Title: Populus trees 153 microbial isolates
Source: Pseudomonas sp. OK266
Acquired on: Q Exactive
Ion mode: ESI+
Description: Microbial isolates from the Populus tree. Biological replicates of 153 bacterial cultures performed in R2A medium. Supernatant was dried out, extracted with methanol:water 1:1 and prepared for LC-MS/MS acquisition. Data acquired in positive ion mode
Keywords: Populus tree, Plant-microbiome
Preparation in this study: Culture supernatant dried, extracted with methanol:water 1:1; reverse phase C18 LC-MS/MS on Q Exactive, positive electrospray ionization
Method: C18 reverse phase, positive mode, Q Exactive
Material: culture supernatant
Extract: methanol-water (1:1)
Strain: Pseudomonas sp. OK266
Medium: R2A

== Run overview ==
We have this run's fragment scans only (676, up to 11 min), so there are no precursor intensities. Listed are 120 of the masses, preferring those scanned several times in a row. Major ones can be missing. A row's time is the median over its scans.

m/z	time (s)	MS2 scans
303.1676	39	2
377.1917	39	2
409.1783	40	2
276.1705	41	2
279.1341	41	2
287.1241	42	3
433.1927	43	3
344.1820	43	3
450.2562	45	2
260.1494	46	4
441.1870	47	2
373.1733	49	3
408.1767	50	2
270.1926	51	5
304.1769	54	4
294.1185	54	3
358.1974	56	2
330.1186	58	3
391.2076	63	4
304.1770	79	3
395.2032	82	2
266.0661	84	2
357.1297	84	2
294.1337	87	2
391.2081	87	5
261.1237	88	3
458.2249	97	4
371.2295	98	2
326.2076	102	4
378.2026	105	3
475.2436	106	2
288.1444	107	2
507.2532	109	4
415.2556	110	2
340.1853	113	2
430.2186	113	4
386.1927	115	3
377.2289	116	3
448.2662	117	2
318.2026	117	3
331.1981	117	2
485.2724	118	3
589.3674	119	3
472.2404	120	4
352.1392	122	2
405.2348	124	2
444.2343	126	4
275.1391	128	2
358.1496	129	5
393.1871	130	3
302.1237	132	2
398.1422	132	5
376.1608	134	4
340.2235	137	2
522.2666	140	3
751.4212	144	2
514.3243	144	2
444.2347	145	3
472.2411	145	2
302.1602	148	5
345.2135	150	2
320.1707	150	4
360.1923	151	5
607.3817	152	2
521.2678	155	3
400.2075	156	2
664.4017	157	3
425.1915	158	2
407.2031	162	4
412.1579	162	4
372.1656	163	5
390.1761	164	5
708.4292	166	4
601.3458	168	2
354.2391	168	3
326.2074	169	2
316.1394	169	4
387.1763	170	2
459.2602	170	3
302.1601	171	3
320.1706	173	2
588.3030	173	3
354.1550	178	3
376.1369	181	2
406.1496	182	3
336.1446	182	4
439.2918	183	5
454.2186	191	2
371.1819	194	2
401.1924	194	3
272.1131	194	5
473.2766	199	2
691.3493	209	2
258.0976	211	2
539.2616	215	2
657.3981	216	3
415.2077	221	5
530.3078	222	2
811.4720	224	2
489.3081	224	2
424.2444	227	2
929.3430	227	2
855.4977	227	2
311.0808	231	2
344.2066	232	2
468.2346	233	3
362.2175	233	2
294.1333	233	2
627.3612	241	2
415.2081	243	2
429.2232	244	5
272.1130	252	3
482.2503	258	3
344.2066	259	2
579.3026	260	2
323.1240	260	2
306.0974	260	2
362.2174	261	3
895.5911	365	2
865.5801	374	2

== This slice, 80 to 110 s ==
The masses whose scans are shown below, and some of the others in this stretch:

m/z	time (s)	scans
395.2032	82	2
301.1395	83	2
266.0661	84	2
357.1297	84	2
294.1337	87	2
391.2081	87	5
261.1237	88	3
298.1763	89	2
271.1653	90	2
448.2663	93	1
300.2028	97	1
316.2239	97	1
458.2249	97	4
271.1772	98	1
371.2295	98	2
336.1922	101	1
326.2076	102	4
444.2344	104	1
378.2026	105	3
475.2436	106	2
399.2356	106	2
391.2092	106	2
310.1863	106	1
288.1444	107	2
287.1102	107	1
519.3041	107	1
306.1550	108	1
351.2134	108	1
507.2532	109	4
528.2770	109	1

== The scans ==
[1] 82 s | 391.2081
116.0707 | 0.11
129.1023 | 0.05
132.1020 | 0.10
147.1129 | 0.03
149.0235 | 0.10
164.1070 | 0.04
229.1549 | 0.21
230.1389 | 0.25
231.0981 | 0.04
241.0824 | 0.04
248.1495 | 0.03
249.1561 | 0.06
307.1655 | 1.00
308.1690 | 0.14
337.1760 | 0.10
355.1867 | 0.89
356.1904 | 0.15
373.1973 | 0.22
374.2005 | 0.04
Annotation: Tentative composition C17H31N2O8+. Estimated probability 0.76.
Assigned peaks:
116.0707 C5H10NO2+
132.1020 C6H14NO2+
149.0235 C8H5O3+
229.1549 C11H21N2O3+
230.1389 C11H20NO4+
307.1655 C16H23N2O4+
337.1760 C17H25N2O5+
355.1867 C17H27N2O6+
373.1973 C17H29N2O7+

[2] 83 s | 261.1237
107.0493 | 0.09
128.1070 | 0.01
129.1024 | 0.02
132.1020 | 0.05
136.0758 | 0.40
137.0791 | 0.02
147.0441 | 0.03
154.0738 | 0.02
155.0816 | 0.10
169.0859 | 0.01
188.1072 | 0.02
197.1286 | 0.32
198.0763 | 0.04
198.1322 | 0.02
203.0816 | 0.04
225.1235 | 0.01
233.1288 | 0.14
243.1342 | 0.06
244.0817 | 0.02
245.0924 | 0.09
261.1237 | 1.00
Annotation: Tentatively cyclo(tyrosyl-prolyl), O=C1NC(Cc2ccc(O)cc2)C(=O)N2CCCC12 or a related isomer (C14H16N2O3, [M+H]+). Estimated probability 0.50. Likely class: Carboxylic acids and derivatives.
Assigned peaks:
107.0493 C7H7O+
136.0758 C8H10NO+
147.0441 C9H7O2+
155.0816 C7H11N2O2+
188.1072 C12H14NO+
203.0816 C11H11N2O2+
233.1288 C13H17N2O2+
245.0924 C13H13N2O3+
261.1237 precursor

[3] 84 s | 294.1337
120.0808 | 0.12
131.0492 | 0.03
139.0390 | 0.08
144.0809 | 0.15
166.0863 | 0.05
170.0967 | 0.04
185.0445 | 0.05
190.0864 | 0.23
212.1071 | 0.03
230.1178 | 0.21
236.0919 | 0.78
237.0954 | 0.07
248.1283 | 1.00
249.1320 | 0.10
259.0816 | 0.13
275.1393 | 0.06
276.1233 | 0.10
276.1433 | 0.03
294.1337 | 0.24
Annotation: C15H20NO5+; most likely C15H19NO5 as [M+H]+. No structure assigned. Estimated probability 0.96. Likely class: Carboxylic acids and derivatives.
Assigned peaks:
120.0808 C8H10N+
139.0390 C7H7O3+
144.0809 C10H10N+
166.0863 C9H12NO2+
170.0967 C12H12N+
185.0445 C8H9O5+
190.0864 C11H12NO2+
230.1178 C14H16NO2+
236.0919 C12H14NO4+
248.1283 C14H18NO3+
276.1233 C15H18NO4+
294.1337 precursor

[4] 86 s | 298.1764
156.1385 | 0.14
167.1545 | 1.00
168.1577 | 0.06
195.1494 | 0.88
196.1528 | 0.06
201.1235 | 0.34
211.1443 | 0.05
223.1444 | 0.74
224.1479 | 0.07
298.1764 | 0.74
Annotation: Tentative composition C14H24N3O4+. Estimated probability 0.52.
Assigned peaks:
156.1385 C9H18NO+
167.1545 C10H19N2+
195.1494 C11H19N2O+
201.1235 C9H17N2O3+
211.1443 C11H19N2O2+
223.1444 C12H19N2O2+
298.1764 precursor

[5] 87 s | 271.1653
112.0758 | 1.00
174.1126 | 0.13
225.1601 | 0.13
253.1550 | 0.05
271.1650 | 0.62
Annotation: C13H23N2O4+; most likely C13H22N2O4 as [M+H]+. No structure assigned. Estimated probability 0.98. Likely class: Carboxylic acids and derivatives.
Assigned peaks:
112.0758 C6H10NO+
174.1126 C8H16NO3+
225.1601 C12H21N2O2+
253.1550 C13H21N2O3+
271.1650 precursor

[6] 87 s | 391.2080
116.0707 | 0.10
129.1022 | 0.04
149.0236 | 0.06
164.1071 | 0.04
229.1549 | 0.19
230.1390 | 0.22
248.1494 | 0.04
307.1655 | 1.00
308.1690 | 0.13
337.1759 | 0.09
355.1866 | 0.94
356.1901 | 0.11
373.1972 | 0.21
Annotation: Tentative composition C17H31N2O8+. Estimated probability 0.76.
Assigned peaks:
116.0707 C5H10NO2+
149.0236 C8H5O3+
229.1549 C11H21N2O3+
230.1390 C11H20NO4+
248.1494 C11H22NO5+
307.1655 C16H23N2O4+
337.1759 C17H25N2O5+
355.1866 C17H27N2O6+
373.1972 C17H29N2O7+

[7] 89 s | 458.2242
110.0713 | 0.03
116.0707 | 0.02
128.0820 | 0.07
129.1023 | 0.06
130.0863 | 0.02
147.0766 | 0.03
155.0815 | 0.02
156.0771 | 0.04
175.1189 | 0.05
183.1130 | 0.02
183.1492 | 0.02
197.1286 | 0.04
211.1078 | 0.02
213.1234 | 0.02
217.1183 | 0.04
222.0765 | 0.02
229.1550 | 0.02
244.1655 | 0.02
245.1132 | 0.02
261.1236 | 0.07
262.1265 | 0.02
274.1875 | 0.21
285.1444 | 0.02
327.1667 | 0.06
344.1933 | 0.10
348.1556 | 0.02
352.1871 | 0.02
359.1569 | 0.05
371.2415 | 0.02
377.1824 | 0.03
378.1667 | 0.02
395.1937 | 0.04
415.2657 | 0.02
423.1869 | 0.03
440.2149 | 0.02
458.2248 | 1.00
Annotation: C19H32N5O8+; most likely C19H31N5O8 as [M+H]+. No structure assigned. A better scan would help confirm this. Estimated probability 0.77.
Assigned peaks:
110.0713 C5H8N3+
116.0707 C5H10NO2+
128.0820 C5H10N3O+
147.0766 C5H11N2O3+
155.0815 C7H11N2O2+
156.0771 C6H10N3O2+
175.1189 C6H15N4O2+
183.1130 C9H15N2O2+
183.1492 C10H19N2O+
197.1286 C10H17N2O2+
211.1078 C10H15N2O3+
213.1234 C10H17N2O3+
217.1183 C9H17N2O4+
222.0765 C11H12NO4+
229.1550 C11H21N2O3+
244.1655 C11H22N3O3+
245.1132 C10H17N2O5+
261.1236 C14H17N2O3+
274.1875 C11H24N5O3+
285.1444 C13H21N2O5+
327.1667 C14H23N4O5+
344.1933 C14H26N5O5+
348.1556 C17H22N3O5+
352.1871 C17H26N3O5+
359.1569 C14H23N4O7+
377.1824 C18H25N4O5+
378.1667 C18H24N3O6+
395.1937 C18H27N4O6+
423.1869 C19H27N4O7+
440.2149 C19H30N5O7+
458.2248 precursor

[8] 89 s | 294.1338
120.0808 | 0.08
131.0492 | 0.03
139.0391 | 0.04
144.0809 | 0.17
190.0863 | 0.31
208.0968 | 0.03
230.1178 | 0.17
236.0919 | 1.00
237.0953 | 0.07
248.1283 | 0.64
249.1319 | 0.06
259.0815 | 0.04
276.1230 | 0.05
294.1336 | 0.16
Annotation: C15H20NO5+; most likely C15H19NO5 as [M+H]+. No structure assigned. Estimated probability 0.99. Likely class: Carboxylic acids and derivatives.
Assigned peaks:
120.0808 C8H10N+
144.0809 C10H10N+
190.0863 C11H12NO2+
230.1178 C14H16NO2+
236.0919 C12H14NO4+
248.1283 C14H18NO3+
276.1230 C15H18NO4+
294.1336 precursor

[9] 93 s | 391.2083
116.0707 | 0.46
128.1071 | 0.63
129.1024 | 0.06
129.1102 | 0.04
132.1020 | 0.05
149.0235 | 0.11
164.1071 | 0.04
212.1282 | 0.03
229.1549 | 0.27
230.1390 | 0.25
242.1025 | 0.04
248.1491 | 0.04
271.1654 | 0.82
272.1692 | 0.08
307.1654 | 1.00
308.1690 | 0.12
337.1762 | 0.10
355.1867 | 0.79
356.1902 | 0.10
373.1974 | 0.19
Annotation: Tentative composition C17H31N2O8+. A better scan would help confirm this. Estimated probability 0.75.
Assigned peaks:
116.0707 C5H10NO2+
128.1071 C7H14NO+
132.1020 C6H14NO2+
149.0235 C8H5O3+
164.1071 C10H14NO+
229.1549 C11H21N2O3+
230.1390 C11H20NO4+
242.1025 C11H16NO5+
271.1654 C13H23N2O4+
307.1654 C16H23N2O4+
337.1762 C17H25N2O5+
355.1867 C17H27N2O6+
373.1974 C17H29N2O7+

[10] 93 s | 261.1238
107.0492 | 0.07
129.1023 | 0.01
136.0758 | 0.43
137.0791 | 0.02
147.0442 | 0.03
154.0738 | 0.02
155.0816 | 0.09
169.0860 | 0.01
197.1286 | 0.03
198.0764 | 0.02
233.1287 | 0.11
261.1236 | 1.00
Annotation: Tentative: cyclo(tyrosyl-prolyl) (C14H16N2O3, [M+H]+), O=C1C(Cc2ccc(O)cc2)N=C(O)C2CCCN12, or a close isomer. (Organic acids and derivatives / Carboxylic acids and derivatives).
Assigned peaks:
107.0492 C7H7O+
136.0758 C8H10NO+
147.0442 C9H7O2+
155.0816 C7H11N2O2+
233.1287 C13H17N2O2+
261.1236 precursor

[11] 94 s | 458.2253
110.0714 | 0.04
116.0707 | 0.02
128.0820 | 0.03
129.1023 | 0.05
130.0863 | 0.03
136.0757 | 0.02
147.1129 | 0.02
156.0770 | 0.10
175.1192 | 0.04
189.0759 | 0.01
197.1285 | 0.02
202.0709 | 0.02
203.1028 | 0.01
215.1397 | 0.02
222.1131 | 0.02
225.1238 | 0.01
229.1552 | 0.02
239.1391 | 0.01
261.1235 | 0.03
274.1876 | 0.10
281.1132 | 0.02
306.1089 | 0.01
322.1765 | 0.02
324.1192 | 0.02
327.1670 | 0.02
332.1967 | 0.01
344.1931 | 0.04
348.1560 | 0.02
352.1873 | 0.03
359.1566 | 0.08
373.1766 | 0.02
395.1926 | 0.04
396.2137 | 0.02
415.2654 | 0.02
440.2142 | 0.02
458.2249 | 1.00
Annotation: C19H32N5O8+; most likely C19H31N5O8 as [M+H]+. No structure assigned. A better scan would help confirm this. Estimated probability 0.81.
Assigned peaks:
110.0714 C5H8N3+
116.0707 C5H10NO2+
128.0820 C5H10N3O+
130.0863 C6H12NO2+
136.0757 C8H10NO+
147.1129 C6H15N2O2+
156.0770 C6H10N3O2+
175.1192 C6H15N4O2+
189.0759 C8H13O5+
197.1285 C10H17N2O2+
202.0709 C8H12NO5+
203.1028 C8H15N2O4+
215.1397 C10H19N2O3+
222.1131 C12H16NO3+
225.1238 C11H17N2O3+
229.1552 C11H21N2O3+
239.1391 C12H19N2O3+
261.1235 C14H17N2O3+
274.1876 C11H24N5O3+
281.1132 C13H17N2O5+
306.1089 C16H18O6+•
322.1765 C16H24N3O4+
324.1192 C14H18N3O6+
327.1670 C14H23N4O5+
332.1967 C18H26N3O3+
344.1931 C14H26N5O5+
348.1560 C17H22N3O5+
352.1873 C17H26N3O5+
359.1566 C14H23N4O7+
395.1926 C18H27N4O6+
440.2142 C19H30N5O7+
458.2249 precursor

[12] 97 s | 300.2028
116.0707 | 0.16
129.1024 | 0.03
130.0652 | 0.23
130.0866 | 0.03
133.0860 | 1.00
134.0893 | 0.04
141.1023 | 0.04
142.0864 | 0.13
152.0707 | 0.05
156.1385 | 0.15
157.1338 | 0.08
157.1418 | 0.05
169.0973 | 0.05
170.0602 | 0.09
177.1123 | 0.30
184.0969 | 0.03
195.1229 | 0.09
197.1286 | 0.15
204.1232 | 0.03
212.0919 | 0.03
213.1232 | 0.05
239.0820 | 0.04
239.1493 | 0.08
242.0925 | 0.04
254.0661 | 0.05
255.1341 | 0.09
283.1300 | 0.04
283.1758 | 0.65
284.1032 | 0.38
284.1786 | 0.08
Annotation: Composition C12H30NO7+; not identified further. Estimated probability 0.97.
Assigned peaks:
133.0860 C6H13O3+
152.0707 C8H10NO2+
156.1385 C9H18NO+
195.1229 C8H19O5+
239.1493 C10H23O6+
283.1758 C12H27O7+

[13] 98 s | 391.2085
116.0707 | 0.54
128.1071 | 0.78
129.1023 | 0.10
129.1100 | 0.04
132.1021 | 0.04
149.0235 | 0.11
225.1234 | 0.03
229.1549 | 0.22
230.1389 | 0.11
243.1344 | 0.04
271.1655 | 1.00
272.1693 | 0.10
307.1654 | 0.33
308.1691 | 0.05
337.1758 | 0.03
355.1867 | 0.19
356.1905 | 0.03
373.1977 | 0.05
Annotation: Tentative composition C17H31N2O8+. A better scan would help confirm this. Estimated probability 0.75.
Assigned peaks:
116.0707 C5H10NO2+
128.1071 C7H14NO+
149.0235 C8H5O3+
229.1549 C11H21N2O3+
230.1389 C11H20NO4+
243.1344 C11H19N2O4+
271.1655 C13H23N2O4+
307.1654 C16H23N2O4+
355.1867 C17H27N2O6+
373.1977 C17H29N2O7+

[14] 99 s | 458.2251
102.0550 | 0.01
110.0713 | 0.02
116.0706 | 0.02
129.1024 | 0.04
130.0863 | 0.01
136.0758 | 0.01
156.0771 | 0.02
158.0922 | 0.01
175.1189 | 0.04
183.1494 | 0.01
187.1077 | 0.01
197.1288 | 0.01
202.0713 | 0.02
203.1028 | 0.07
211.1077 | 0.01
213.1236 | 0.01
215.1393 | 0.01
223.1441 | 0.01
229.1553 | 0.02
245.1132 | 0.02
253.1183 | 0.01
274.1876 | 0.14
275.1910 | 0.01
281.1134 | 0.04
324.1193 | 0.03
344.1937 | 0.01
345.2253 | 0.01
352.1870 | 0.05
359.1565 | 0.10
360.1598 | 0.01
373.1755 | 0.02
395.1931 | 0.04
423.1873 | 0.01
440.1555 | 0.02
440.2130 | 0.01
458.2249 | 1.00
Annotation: C19H32N5O8+; most likely C19H31N5O8 as [M+H]+. No structure assigned. A better scan would help confirm this. Estimated probability 0.89.
Assigned peaks:
102.0550 C4H8NO2+
110.0713 C5H8N3+
116.0706 C5H10NO2+
130.0863 C6H12NO2+
136.0758 C8H10NO+
156.0771 C6H10N3O2+
158.0922 C6H12N3O2+
175.1189 C6H15N4O2+
183.1494 C10H19N2O+
187.1077 C8H15N2O3+
197.1288 C10H17N2O2+
202.0713 C8H12NO5+
203.1028 C8H15N2O4+
211.1077 C10H15N2O3+
213.1236 C10H17N2O3+
215.1393 C10H19N2O3+
223.1441 C12H19N2O2+
229.1553 C11H21N2O3+
245.1132 C10H17N2O5+
253.1183 C12H17N2O4+
274.1876 C11H24N5O3+
281.1134 C13H17N2O5+
324.1193 C14H18N3O6+
344.1937 C14H26N5O5+
352.1870 C17H26N3O5+
359.1565 C14H23N4O7+
373.1755 C18H23N5O4+•
395.1931 C18H27N4O6+
423.1873 C19H27N4O7+
440.2130 C19H30N5O7+
458.2249 precursor

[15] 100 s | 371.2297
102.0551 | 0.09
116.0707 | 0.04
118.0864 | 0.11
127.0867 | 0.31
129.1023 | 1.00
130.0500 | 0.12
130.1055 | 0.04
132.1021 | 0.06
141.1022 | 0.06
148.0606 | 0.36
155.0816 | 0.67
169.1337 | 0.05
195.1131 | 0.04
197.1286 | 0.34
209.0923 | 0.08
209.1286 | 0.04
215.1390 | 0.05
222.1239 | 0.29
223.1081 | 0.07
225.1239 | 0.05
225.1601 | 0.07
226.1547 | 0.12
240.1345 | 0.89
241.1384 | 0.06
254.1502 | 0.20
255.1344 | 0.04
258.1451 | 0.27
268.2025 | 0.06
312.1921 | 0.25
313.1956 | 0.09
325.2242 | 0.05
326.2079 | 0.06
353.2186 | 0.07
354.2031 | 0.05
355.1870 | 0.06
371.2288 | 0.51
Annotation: C17H31N4O5+; most likely C17H30N4O5 as [M+H]+. No structure assigned. Estimated probability 0.94. Likely class: Polypeptides.
Assigned peaks:
102.0551 C4H8NO2+
116.0707 C5H10NO2+
118.0864 C5H12NO2+
127.0867 C6H11N2O+
130.0500 C5H8NO3+
132.1021 C6H14NO2+
141.1022 C7H13N2O+
148.0606 C5H10NO4+
155.0816 C7H11N2O2+
169.1337 C9H17N2O+
197.1286 C10H17N2O2+
209.0923 C10H13N2O3+
215.1390 C10H19N2O3+
222.1239 C11H16N3O2+
223.1081 C11H15N2O3+
225.1239 C11H17N2O3+
225.1601 C12H21N2O2+
226.1547 C11H20N3O2+
240.1345 C11H18N3O3+
254.1502 C12H20N3O3+
255.1344 C12H19N2O4+
258.1451 C11H20N3O4+
268.2025 C14H26N3O2+
312.1921 C15H26N3O4+
325.2242 C16H29N4O3+
326.2079 C16H28N3O4+
353.2186 C17H29N4O4+
354.2031 C17H28N3O5+
371.2288 precursor

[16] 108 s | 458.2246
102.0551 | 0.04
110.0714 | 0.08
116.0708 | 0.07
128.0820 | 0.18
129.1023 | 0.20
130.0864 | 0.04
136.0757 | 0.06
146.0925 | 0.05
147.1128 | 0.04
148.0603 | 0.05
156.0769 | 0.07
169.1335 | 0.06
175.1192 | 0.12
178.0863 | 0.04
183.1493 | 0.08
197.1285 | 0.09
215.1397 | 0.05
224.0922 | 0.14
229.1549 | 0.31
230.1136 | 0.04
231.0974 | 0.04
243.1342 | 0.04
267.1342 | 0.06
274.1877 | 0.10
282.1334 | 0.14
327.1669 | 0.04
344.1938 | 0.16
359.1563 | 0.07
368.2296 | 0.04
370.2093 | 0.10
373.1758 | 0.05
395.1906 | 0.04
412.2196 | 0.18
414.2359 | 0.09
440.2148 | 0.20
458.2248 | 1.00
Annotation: C19H32N5O8+; most likely C19H31N5O8 as [M+H]+. No structure assigned. A better scan would help confirm this. Estimated probability 0.88.
Assigned peaks:
102.0551 C4H8NO2+
110.0714 C5H8N3+
116.0708 C5H10NO2+
128.0820 C5H10N3O+
136.0757 C8H10NO+
146.0925 C5H12N3O2+
147.1128 C6H15N2O2+
148.0603 C5H10NO4+
156.0769 C6H10N3O2+
169.1335 C9H17N2O+
175.1192 C6H15N4O2+
178.0863 C10H12NO2+
183.1493 C10H19N2O+
197.1285 C10H17N2O2+
215.1397 C10H19N2O3+
224.0922 C11H14NO4+
229.1549 C11H21N2O3+
230.1136 C9H16N3O4+
231.0974 C9H15N2O5+
243.1342 C11H19N2O4+
267.1342 C13H19N2O4+
274.1877 C11H24N5O3+
282.1334 C14H20NO5+
327.1669 C14H23N4O5+
344.1938 C14H26N5O5+
359.1563 C14H23N4O7+
368.2296 C17H30N5O4+
370.2093 C16H28N5O5+
373.1758 C18H23N5O4+•
412.2196 C18H30N5O6+
414.2359 C18H32N5O6+
440.2148 C19H30N5O7+
458.2248 precursor

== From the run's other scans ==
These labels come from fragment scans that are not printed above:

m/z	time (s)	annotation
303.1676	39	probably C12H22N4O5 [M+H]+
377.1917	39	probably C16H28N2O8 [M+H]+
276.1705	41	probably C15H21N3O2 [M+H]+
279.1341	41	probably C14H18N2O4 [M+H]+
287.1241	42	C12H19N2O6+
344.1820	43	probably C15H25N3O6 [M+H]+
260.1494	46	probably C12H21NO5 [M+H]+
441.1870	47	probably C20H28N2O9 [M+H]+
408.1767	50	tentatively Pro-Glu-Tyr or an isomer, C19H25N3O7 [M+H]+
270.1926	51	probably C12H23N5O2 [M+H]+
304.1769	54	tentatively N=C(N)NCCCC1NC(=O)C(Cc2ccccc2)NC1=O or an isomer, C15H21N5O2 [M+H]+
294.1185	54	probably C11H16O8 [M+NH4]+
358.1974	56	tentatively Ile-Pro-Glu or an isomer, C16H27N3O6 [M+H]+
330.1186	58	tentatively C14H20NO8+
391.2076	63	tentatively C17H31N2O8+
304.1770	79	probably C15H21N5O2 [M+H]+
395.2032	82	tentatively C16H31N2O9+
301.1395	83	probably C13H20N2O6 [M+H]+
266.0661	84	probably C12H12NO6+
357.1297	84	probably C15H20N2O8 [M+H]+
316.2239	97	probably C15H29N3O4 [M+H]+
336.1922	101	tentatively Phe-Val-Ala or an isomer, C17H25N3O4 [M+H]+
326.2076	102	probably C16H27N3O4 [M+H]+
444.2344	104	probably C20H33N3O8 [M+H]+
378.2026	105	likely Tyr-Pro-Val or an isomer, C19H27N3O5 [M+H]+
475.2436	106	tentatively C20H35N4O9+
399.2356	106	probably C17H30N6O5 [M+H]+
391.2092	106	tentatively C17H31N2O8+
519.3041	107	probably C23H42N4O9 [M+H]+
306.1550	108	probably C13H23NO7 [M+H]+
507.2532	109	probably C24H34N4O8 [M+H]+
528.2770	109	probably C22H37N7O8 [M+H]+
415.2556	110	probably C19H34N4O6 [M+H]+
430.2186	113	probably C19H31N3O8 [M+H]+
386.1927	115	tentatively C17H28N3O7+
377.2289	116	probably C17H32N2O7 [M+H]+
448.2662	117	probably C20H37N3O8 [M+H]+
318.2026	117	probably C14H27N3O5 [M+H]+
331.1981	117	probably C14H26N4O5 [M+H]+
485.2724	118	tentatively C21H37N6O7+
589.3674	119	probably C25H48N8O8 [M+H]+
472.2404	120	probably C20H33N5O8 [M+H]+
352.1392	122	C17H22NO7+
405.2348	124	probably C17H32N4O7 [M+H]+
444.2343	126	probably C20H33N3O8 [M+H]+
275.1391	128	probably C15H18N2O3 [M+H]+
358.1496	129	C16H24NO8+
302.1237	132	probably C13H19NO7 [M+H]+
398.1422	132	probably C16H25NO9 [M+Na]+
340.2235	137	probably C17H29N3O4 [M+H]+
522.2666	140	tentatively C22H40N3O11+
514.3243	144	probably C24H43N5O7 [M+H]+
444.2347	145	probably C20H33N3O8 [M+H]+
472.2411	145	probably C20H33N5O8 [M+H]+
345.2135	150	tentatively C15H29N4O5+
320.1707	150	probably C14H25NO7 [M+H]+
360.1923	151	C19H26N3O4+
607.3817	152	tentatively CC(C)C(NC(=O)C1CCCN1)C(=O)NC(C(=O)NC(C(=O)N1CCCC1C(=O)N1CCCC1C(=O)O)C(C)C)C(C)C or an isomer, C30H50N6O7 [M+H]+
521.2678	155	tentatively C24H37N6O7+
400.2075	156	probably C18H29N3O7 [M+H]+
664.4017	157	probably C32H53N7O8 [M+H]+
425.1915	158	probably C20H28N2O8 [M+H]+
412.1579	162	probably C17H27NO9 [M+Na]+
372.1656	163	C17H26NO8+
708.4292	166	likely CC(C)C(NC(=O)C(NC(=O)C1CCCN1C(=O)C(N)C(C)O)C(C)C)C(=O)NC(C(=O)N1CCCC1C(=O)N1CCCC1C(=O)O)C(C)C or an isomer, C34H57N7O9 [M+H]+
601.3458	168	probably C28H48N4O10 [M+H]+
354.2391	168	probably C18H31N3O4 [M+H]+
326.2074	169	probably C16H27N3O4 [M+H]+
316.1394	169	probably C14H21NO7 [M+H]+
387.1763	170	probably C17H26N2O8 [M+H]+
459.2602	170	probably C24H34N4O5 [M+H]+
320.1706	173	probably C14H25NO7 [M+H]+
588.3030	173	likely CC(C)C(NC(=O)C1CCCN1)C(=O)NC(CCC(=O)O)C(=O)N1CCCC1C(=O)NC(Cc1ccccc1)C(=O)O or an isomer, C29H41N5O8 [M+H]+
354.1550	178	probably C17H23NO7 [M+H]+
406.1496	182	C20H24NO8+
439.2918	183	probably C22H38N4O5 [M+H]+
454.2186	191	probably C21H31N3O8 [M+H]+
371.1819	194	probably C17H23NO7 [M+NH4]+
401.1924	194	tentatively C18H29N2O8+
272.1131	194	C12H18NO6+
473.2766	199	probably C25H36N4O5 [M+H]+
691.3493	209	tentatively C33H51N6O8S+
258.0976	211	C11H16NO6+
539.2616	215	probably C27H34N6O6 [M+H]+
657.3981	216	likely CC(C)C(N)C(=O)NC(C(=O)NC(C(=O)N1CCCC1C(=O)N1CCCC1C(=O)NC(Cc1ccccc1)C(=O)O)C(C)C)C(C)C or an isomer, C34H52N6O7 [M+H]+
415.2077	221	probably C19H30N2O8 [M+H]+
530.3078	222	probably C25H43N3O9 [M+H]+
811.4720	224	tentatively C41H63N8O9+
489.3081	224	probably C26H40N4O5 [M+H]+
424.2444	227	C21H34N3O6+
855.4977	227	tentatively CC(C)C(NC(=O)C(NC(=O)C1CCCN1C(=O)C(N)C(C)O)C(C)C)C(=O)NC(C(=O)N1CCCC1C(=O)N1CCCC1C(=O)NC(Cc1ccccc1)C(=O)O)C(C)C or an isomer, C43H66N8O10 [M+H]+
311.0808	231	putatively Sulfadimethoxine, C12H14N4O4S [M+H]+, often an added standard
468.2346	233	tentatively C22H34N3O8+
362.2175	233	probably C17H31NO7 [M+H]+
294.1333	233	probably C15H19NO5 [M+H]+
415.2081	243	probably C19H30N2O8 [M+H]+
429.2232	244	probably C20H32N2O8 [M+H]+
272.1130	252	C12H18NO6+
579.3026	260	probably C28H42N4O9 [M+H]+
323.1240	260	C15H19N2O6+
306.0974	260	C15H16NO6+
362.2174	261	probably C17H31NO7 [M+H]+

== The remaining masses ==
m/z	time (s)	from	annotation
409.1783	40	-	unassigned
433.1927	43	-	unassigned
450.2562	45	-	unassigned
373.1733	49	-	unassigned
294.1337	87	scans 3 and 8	probably C15H19NO5 [M+H]+
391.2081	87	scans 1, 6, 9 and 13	tentatively C17H31N2O8+
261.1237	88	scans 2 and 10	tentatively cyclo(tyrosyl-prolyl) or an isomer, C14H16N2O3 [M+H]+
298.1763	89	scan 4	tentatively C14H24N3O4+
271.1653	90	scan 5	probably C13H22N2O4 [M+H]+
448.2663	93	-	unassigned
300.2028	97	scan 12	C12H30NO7+
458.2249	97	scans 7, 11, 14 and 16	probably C19H31N5O8 [M+H]+
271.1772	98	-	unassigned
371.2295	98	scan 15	probably C17H30N4O5 [M+H]+
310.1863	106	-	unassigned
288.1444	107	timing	probably [M+H-H2O]+ of the molecule that gives 306.1550 (C13H23NO7)
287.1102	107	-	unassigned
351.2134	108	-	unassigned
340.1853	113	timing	probably [M+Na]+ of the molecule that gives 318.2026 (C14H27N3O5)
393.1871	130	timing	probably [M+NH4]+ of the molecule that gives 398.1422 (C16H25NO9)
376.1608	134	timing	probably [M+H]+ of the molecule that gives 398.1422 (C16H25NO9)
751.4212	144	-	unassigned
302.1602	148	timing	probably [M+H-H2O]+ of the molecule that gives 320.1707 (C14H25NO7)
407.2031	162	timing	probably [M+NH4]+ of the molecule that gives 412.1579 (C17H27NO9)
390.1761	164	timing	probably [M+H]+ of the molecule that gives 412.1579 (C17H27NO9)
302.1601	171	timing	probably [M+H-H2O]+ of the molecule that gives 320.1706 (C14H25NO7)
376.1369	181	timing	probably [M+Na]+ of the molecule that gives 354.1550 (C17H23NO7)
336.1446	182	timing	probably [M+H-H2O]+ of the molecule that gives 354.1550 (C17H23NO7)
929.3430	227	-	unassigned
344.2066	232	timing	probably [M+H-H2O]+ of the molecule that gives 362.2175 (C17H31NO7)
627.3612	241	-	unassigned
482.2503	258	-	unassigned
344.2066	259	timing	probably [M+H-H2O]+ of the molecule that gives 362.2174 (C17H31NO7)
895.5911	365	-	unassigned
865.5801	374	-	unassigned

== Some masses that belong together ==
- At 108 s, 2 masses probably come from one molecule, C13H23NO7: 306.1550 [M+H]+ and 288.1444 [M+H-H2O]+.
- At 117 s, 2 masses probably come from one molecule, C14H27N3O5: 318.2026 [M+H]+ and 340.1853 [M+Na]+.
- At 132 s, 3 masses probably come from one molecule, C16H25NO9: 398.1422 [M+Na]+, 376.1608 [M+H]+ and 393.1871 [M+NH4]+.
- At 150 s, 2 masses probably come from one molecule, C14H25NO7: 320.1707 [M+H]+ and 302.1602 [M+H-H2O]+.
- At 162 s, 3 masses probably come from one molecule, C17H27NO9: 412.1579 [M+Na]+, 390.1761 [M+H]+ and 407.2031 [M+NH4]+.
- At 173 s, 2 masses probably come from one molecule, C14H25NO7: 320.1706 [M+H]+ and 302.1601 [M+H-H2O]+.
- At 178 s, 3 masses probably come from one molecule, C17H23NO7: 354.1550 [M+H]+, 376.1369 [M+Na]+ and 336.1446 [M+H-H2O]+.
- At 233 s, 2 masses probably come from one molecule, C17H31NO7: 362.2175 [M+H]+ and 344.2066 [M+H-H2O]+.
- At 261 s, 2 masses probably come from one molecule, C17H31NO7: 362.2174 [M+H]+ and 344.2066 [M+H-H2O]+.